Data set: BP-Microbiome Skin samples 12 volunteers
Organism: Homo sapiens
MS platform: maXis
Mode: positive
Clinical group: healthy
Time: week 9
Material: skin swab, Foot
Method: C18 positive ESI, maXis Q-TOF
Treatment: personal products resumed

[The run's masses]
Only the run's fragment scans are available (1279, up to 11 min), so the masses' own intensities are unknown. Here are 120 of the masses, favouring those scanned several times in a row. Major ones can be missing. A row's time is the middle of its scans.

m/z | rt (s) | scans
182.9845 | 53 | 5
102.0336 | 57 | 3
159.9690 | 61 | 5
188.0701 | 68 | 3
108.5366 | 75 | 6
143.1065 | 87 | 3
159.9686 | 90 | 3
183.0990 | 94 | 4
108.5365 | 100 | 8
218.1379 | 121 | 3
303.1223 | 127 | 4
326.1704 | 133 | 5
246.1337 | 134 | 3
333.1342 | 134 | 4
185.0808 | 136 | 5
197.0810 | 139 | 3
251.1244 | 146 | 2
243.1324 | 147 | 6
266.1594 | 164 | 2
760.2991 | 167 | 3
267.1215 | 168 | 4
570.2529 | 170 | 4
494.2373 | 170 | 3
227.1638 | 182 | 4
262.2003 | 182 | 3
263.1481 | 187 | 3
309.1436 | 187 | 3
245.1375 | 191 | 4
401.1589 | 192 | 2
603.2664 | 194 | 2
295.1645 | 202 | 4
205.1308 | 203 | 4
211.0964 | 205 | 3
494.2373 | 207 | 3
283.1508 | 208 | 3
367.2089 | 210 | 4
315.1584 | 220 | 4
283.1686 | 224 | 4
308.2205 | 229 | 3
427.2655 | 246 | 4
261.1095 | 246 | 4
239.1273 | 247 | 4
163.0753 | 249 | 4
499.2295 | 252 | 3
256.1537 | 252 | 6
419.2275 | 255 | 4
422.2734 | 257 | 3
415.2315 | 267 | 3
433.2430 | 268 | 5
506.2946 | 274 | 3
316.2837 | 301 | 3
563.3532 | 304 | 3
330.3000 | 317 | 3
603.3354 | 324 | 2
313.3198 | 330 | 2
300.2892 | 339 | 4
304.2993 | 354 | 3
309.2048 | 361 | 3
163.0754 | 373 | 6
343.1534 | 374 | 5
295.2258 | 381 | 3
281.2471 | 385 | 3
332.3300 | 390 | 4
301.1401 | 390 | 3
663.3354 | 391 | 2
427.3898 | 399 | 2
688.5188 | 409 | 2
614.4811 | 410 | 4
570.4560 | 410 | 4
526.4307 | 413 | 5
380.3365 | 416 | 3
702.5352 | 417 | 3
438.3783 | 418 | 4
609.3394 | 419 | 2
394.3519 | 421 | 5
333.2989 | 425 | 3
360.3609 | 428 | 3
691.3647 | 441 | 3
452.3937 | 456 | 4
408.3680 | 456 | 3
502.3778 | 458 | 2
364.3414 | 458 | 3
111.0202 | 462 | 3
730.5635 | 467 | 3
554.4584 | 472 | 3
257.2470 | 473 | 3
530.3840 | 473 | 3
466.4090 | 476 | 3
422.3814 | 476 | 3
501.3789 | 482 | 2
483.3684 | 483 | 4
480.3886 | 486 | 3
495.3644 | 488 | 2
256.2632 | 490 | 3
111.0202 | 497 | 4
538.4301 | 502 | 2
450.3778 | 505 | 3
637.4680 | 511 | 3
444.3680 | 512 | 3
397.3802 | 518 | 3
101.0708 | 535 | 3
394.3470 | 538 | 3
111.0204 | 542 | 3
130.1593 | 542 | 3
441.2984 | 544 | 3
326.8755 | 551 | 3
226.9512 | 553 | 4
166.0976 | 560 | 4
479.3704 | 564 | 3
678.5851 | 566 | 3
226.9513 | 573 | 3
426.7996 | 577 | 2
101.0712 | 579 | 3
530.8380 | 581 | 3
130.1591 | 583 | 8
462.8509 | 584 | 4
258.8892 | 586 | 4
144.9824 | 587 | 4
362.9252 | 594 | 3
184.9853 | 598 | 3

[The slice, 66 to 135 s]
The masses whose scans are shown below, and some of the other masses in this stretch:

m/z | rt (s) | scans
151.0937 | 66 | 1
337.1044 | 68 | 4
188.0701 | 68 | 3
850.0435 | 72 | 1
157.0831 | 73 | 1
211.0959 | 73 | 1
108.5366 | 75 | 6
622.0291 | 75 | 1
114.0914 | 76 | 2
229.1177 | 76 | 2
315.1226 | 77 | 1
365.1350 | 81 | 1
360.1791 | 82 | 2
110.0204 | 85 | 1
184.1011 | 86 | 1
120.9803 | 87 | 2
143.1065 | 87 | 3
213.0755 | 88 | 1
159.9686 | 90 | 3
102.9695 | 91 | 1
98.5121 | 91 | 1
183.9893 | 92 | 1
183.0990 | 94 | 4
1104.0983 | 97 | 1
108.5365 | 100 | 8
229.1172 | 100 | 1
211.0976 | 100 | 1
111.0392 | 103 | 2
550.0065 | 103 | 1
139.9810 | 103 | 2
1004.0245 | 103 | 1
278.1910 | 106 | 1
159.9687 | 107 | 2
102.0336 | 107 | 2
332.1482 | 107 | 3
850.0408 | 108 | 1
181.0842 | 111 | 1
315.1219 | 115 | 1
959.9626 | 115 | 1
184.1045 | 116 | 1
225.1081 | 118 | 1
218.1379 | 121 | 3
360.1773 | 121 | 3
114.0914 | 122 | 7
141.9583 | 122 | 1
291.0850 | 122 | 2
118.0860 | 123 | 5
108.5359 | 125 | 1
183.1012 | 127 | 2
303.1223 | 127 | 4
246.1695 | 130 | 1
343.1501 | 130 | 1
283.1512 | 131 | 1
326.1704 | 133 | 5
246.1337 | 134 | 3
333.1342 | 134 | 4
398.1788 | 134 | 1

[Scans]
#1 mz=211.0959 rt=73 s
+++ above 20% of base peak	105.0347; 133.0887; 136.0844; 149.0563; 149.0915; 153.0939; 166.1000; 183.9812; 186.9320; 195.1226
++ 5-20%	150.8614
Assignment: Tentative composition C11H15O4+. Some main peaks are unassigned, so the spectrum may be mixed.

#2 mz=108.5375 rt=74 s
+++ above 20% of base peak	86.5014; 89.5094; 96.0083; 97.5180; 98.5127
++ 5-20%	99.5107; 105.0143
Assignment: Reads as inorganic or metal-containing ion. This scan alone may not settle the call. Estimated probability 0.62.

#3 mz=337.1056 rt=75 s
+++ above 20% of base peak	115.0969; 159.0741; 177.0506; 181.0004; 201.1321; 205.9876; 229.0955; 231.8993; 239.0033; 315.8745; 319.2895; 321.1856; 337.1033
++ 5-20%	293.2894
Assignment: The ion is C18H18NaO5+. Another ion of the same compound would help confirm this. Some main peaks are unassigned, so the spectrum may be mixed.

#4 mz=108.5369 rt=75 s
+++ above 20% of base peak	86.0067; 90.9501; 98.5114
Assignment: Reads as inorganic or metal-containing ion. This scan alone may not settle the call. Estimated probability 0.67.

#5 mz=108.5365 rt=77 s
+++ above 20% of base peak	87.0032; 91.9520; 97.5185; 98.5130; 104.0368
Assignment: Reads as inorganic or metal-containing ion. This scan alone may not settle the call. Estimated probability 0.76.

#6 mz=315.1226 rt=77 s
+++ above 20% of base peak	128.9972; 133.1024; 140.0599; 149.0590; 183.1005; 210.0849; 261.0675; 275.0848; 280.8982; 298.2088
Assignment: Tentative composition C18H19O5+. This scan alone may not settle the call. Some main peaks are unassigned, so the spectrum may be mixed.

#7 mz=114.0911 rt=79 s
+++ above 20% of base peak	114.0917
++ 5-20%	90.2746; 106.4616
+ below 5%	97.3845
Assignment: The ion is C6H12NO+. This scan alone may not settle the call.

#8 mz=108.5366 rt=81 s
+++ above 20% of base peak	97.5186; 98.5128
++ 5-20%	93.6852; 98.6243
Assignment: Reads as inorganic or metal-containing ion. This scan alone may not settle the call. Estimated probability 0.74.

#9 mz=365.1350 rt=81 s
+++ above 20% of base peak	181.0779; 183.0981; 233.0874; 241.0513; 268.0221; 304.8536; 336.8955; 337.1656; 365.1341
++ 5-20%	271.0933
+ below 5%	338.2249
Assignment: Tentative composition C20H22NaO5+. Another ion of the same compound would help confirm this. Some main peaks are unassigned, so the spectrum may be mixed.

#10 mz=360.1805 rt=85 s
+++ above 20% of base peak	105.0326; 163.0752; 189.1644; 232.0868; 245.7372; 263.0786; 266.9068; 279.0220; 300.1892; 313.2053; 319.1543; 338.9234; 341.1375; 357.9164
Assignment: Tentative composition C20H26NO5+. Estimated probability 0.85. Likely class: Benzene and substituted derivatives. This scan alone may not settle the call.
Assigned peaks:
105.0326: C7H5O+
163.0752: C10H11O2+ (loss of C10H15NO3)
189.1644: C14H21+ (loss of C6H5NO5)
319.1543: C18H23O5+ (loss of C2H3N)

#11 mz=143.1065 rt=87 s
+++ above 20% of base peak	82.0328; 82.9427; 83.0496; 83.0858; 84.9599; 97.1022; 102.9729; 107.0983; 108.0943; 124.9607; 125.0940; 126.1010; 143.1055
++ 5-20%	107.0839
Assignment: Likely formula C8H14O2 ([M+H]+, ion C8H15O2+).

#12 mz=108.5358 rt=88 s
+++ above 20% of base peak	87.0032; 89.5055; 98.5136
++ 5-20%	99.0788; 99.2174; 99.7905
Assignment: Reads as inorganic or metal-containing ion. This scan alone may not settle the call. Estimated probability 0.76.

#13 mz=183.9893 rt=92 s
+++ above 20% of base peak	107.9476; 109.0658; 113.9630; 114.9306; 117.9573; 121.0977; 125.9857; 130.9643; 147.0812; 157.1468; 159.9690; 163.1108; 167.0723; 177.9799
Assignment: Reads as inorganic or metal-containing ion. This scan alone may not settle the call. Estimated probability 0.77.

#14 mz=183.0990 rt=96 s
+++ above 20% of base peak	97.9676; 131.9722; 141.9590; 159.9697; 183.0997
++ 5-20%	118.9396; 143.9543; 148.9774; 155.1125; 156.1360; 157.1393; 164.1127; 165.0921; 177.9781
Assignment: Reads as inorganic or metal-containing ion. This scan alone may not settle the call. Estimated probability 0.78.

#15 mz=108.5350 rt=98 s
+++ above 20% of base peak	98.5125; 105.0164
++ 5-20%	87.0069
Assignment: Reads as inorganic or metal-containing ion. This scan alone may not settle the call. Estimated probability 0.61.

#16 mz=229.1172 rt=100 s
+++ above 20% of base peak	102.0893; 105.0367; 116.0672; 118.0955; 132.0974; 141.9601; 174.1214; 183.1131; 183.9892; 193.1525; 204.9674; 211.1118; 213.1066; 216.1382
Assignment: The ion is C10H17N2O4+. This scan alone may not settle the call. Some main peaks are unassigned, so the spectrum may be mixed.

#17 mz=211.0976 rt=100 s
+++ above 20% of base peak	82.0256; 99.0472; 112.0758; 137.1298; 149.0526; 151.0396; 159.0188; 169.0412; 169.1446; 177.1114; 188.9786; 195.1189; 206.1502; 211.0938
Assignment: Tentative composition C11H15O4+. This scan alone may not settle the call. Some main peaks are unassigned, so the spectrum may be mixed.

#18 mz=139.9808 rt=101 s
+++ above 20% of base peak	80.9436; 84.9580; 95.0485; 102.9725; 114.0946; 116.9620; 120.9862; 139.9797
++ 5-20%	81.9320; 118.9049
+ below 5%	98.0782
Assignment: Reads as inorganic or metal-containing ion. This scan alone may not settle the call. Estimated probability 0.70.

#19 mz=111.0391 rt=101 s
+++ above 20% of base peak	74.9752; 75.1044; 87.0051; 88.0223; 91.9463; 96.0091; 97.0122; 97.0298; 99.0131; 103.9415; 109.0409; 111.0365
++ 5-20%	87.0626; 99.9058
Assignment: Unknown.

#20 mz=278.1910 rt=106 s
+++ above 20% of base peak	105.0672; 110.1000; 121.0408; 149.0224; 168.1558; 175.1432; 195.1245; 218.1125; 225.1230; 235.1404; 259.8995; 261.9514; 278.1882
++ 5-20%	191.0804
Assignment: Tentative composition C20H24N+. This scan alone may not settle the call. Some main peaks are unassigned, so the spectrum may be mixed.

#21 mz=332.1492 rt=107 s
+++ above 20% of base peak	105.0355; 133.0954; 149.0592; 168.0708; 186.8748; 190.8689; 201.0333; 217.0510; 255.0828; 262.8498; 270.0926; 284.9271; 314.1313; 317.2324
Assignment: The ion is C18H22NO5+. This scan alone may not settle the call. Some main peaks are unassigned, so the spectrum may be mixed.

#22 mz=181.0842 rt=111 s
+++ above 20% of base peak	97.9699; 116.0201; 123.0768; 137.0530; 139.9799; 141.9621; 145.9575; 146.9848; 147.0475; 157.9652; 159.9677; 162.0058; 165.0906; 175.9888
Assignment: Tentative composition C8H14NaO3+. Another ion of the same compound would help confirm this. Some main peaks are unassigned, so the spectrum may be mixed.

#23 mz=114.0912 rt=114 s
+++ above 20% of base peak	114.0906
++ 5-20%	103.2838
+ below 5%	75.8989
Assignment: Tentative composition C6H12NO+. This scan alone may not settle the call.

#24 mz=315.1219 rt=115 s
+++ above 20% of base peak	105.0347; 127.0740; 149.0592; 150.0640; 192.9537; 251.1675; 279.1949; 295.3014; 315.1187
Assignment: [M+H]+ of C18H18O5, probably Diethylene glycol dibenzoate, O=C(OCCOCCOC(=O)c1ccccc1)c1ccccc1. Estimated probability 0.75.
Assigned peaks:
105.0347: C7H5O+ benzoyl
127.0740: C7H11O2+ (loss of C11H8O3)
149.0592: C9H9O2+ (loss of C9H10O3)
315.1187: C18H19O5+ (precursor)
Chance of each structure for C18H18O5 [M+H]+:
Diethylene glycol dibenzoate, O=C(OCCOCCOC(=O)c1ccccc1)c1ccccc1, p=0.75
not listed, p=0.25

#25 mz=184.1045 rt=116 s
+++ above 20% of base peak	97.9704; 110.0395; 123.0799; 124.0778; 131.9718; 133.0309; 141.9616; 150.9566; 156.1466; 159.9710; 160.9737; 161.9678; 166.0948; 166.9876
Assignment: Losses from the precursor: H2O to 166.0948.

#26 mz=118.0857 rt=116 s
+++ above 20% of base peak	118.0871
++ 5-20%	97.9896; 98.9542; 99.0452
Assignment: Tentative composition C5H12NO2+. This scan alone may not settle the call.

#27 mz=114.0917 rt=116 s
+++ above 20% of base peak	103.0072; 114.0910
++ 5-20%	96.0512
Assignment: Tentative composition C6H12NO+. This scan alone may not settle the call.

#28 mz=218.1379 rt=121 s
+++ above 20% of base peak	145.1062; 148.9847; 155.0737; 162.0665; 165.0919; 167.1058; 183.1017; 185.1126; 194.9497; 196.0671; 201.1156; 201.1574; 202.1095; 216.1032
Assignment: Tentative composition C10H20NO4+. Some main peaks are unassigned, so the spectrum may be mixed.

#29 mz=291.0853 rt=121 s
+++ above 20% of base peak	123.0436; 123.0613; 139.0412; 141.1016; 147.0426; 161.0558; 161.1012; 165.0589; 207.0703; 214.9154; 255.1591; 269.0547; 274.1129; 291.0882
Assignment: The ion is C15H15O6+. Some main peaks are unassigned, so the spectrum may be mixed.

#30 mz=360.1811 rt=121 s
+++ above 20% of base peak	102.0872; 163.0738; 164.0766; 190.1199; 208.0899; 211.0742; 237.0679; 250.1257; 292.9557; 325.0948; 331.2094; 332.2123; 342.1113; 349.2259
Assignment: Tentative composition C20H26NO5+. This scan alone may not settle the call. Some main peaks are unassigned, so the spectrum may be mixed.

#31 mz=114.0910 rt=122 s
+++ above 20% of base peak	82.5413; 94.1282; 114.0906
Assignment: Tentative composition C6H12NO+. This scan alone may not settle the call.

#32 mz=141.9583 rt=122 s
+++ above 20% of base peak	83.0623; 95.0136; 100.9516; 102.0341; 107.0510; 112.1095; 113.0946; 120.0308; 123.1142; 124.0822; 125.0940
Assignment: Unassigned.

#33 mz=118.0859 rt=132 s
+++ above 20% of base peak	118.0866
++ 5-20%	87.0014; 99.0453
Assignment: Tentative composition C5H12NO2+. This scan alone may not settle the call.

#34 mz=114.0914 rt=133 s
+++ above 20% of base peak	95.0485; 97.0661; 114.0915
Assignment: The ion is C6H12NO+.

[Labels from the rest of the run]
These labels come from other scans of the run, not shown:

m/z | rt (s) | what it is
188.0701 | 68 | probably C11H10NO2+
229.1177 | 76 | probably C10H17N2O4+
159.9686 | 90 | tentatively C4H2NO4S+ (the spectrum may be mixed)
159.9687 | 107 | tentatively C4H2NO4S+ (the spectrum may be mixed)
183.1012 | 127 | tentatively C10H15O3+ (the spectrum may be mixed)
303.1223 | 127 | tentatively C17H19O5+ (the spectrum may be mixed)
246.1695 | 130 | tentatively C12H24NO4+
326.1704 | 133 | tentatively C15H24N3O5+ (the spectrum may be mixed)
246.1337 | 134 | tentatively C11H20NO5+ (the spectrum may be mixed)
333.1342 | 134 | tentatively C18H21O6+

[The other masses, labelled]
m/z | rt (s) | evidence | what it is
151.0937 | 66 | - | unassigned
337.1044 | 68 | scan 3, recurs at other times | probably C18H18NaO5+ (the spectrum may be mixed) (perhaps background, or a peak's tail)
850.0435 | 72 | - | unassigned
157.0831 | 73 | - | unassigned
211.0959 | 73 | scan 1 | tentatively C11H15O4+ (the spectrum may be mixed)
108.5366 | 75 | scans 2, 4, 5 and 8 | probably an inorganic or metal-containing ion
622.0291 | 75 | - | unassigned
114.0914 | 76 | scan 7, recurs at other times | probably C6H12NO+ (perhaps background, or a peak's tail)
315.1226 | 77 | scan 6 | tentatively C18H19O5+ (the spectrum may be mixed)
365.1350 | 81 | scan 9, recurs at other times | tentatively C20H22NaO5+ (the spectrum may be mixed) (perhaps background, or a peak's tail)
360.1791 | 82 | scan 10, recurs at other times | tentatively C20H26NO5+ (perhaps background, or a peak's tail)
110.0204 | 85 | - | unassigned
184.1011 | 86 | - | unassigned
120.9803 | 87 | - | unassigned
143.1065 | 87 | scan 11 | probably C8H14O2 [M+H]+
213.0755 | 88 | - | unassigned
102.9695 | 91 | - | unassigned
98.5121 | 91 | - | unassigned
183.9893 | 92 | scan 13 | probably an inorganic or metal-containing ion
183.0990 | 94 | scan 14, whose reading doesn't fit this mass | unassigned
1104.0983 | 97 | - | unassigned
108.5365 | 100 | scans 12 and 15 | probably an inorganic or metal-containing ion
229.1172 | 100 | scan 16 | probably C10H17N2O4+ (the spectrum may be mixed)
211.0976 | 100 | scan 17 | tentatively C11H15O4+ (the spectrum may be mixed)
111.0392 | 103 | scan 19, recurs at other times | unassigned (perhaps background, or a peak's tail)
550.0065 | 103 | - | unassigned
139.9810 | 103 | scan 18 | probably an inorganic or metal-containing ion
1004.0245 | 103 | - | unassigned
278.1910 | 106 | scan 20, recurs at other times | tentatively C20H24N+ (the spectrum may be mixed) (perhaps background, or a peak's tail)
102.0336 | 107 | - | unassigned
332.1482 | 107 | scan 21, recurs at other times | probably C18H22NO5+ (the spectrum may be mixed) (perhaps background, or a peak's tail)
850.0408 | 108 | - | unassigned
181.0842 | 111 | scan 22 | tentatively C8H14NaO3+ (the spectrum may be mixed)
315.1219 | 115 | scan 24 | likely Diethylene glycol dibenzoate, C18H18O5 [M+H]+, usually a lab contaminant
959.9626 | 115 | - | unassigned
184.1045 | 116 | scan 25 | unassigned
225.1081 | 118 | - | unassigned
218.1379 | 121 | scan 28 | tentatively C10H20NO4+ (the spectrum may be mixed)
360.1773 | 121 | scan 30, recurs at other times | tentatively C20H26NO5+ (the spectrum may be mixed) (perhaps background, or a peak's tail)
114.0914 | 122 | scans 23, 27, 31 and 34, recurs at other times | tentatively C6H12NO+ (perhaps background, or a peak's tail)
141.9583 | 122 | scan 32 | unassigned
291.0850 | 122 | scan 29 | probably C15H15O6+ (the spectrum may be mixed)
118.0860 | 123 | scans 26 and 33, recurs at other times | tentatively C5H12NO2+ (perhaps background, or a peak's tail)
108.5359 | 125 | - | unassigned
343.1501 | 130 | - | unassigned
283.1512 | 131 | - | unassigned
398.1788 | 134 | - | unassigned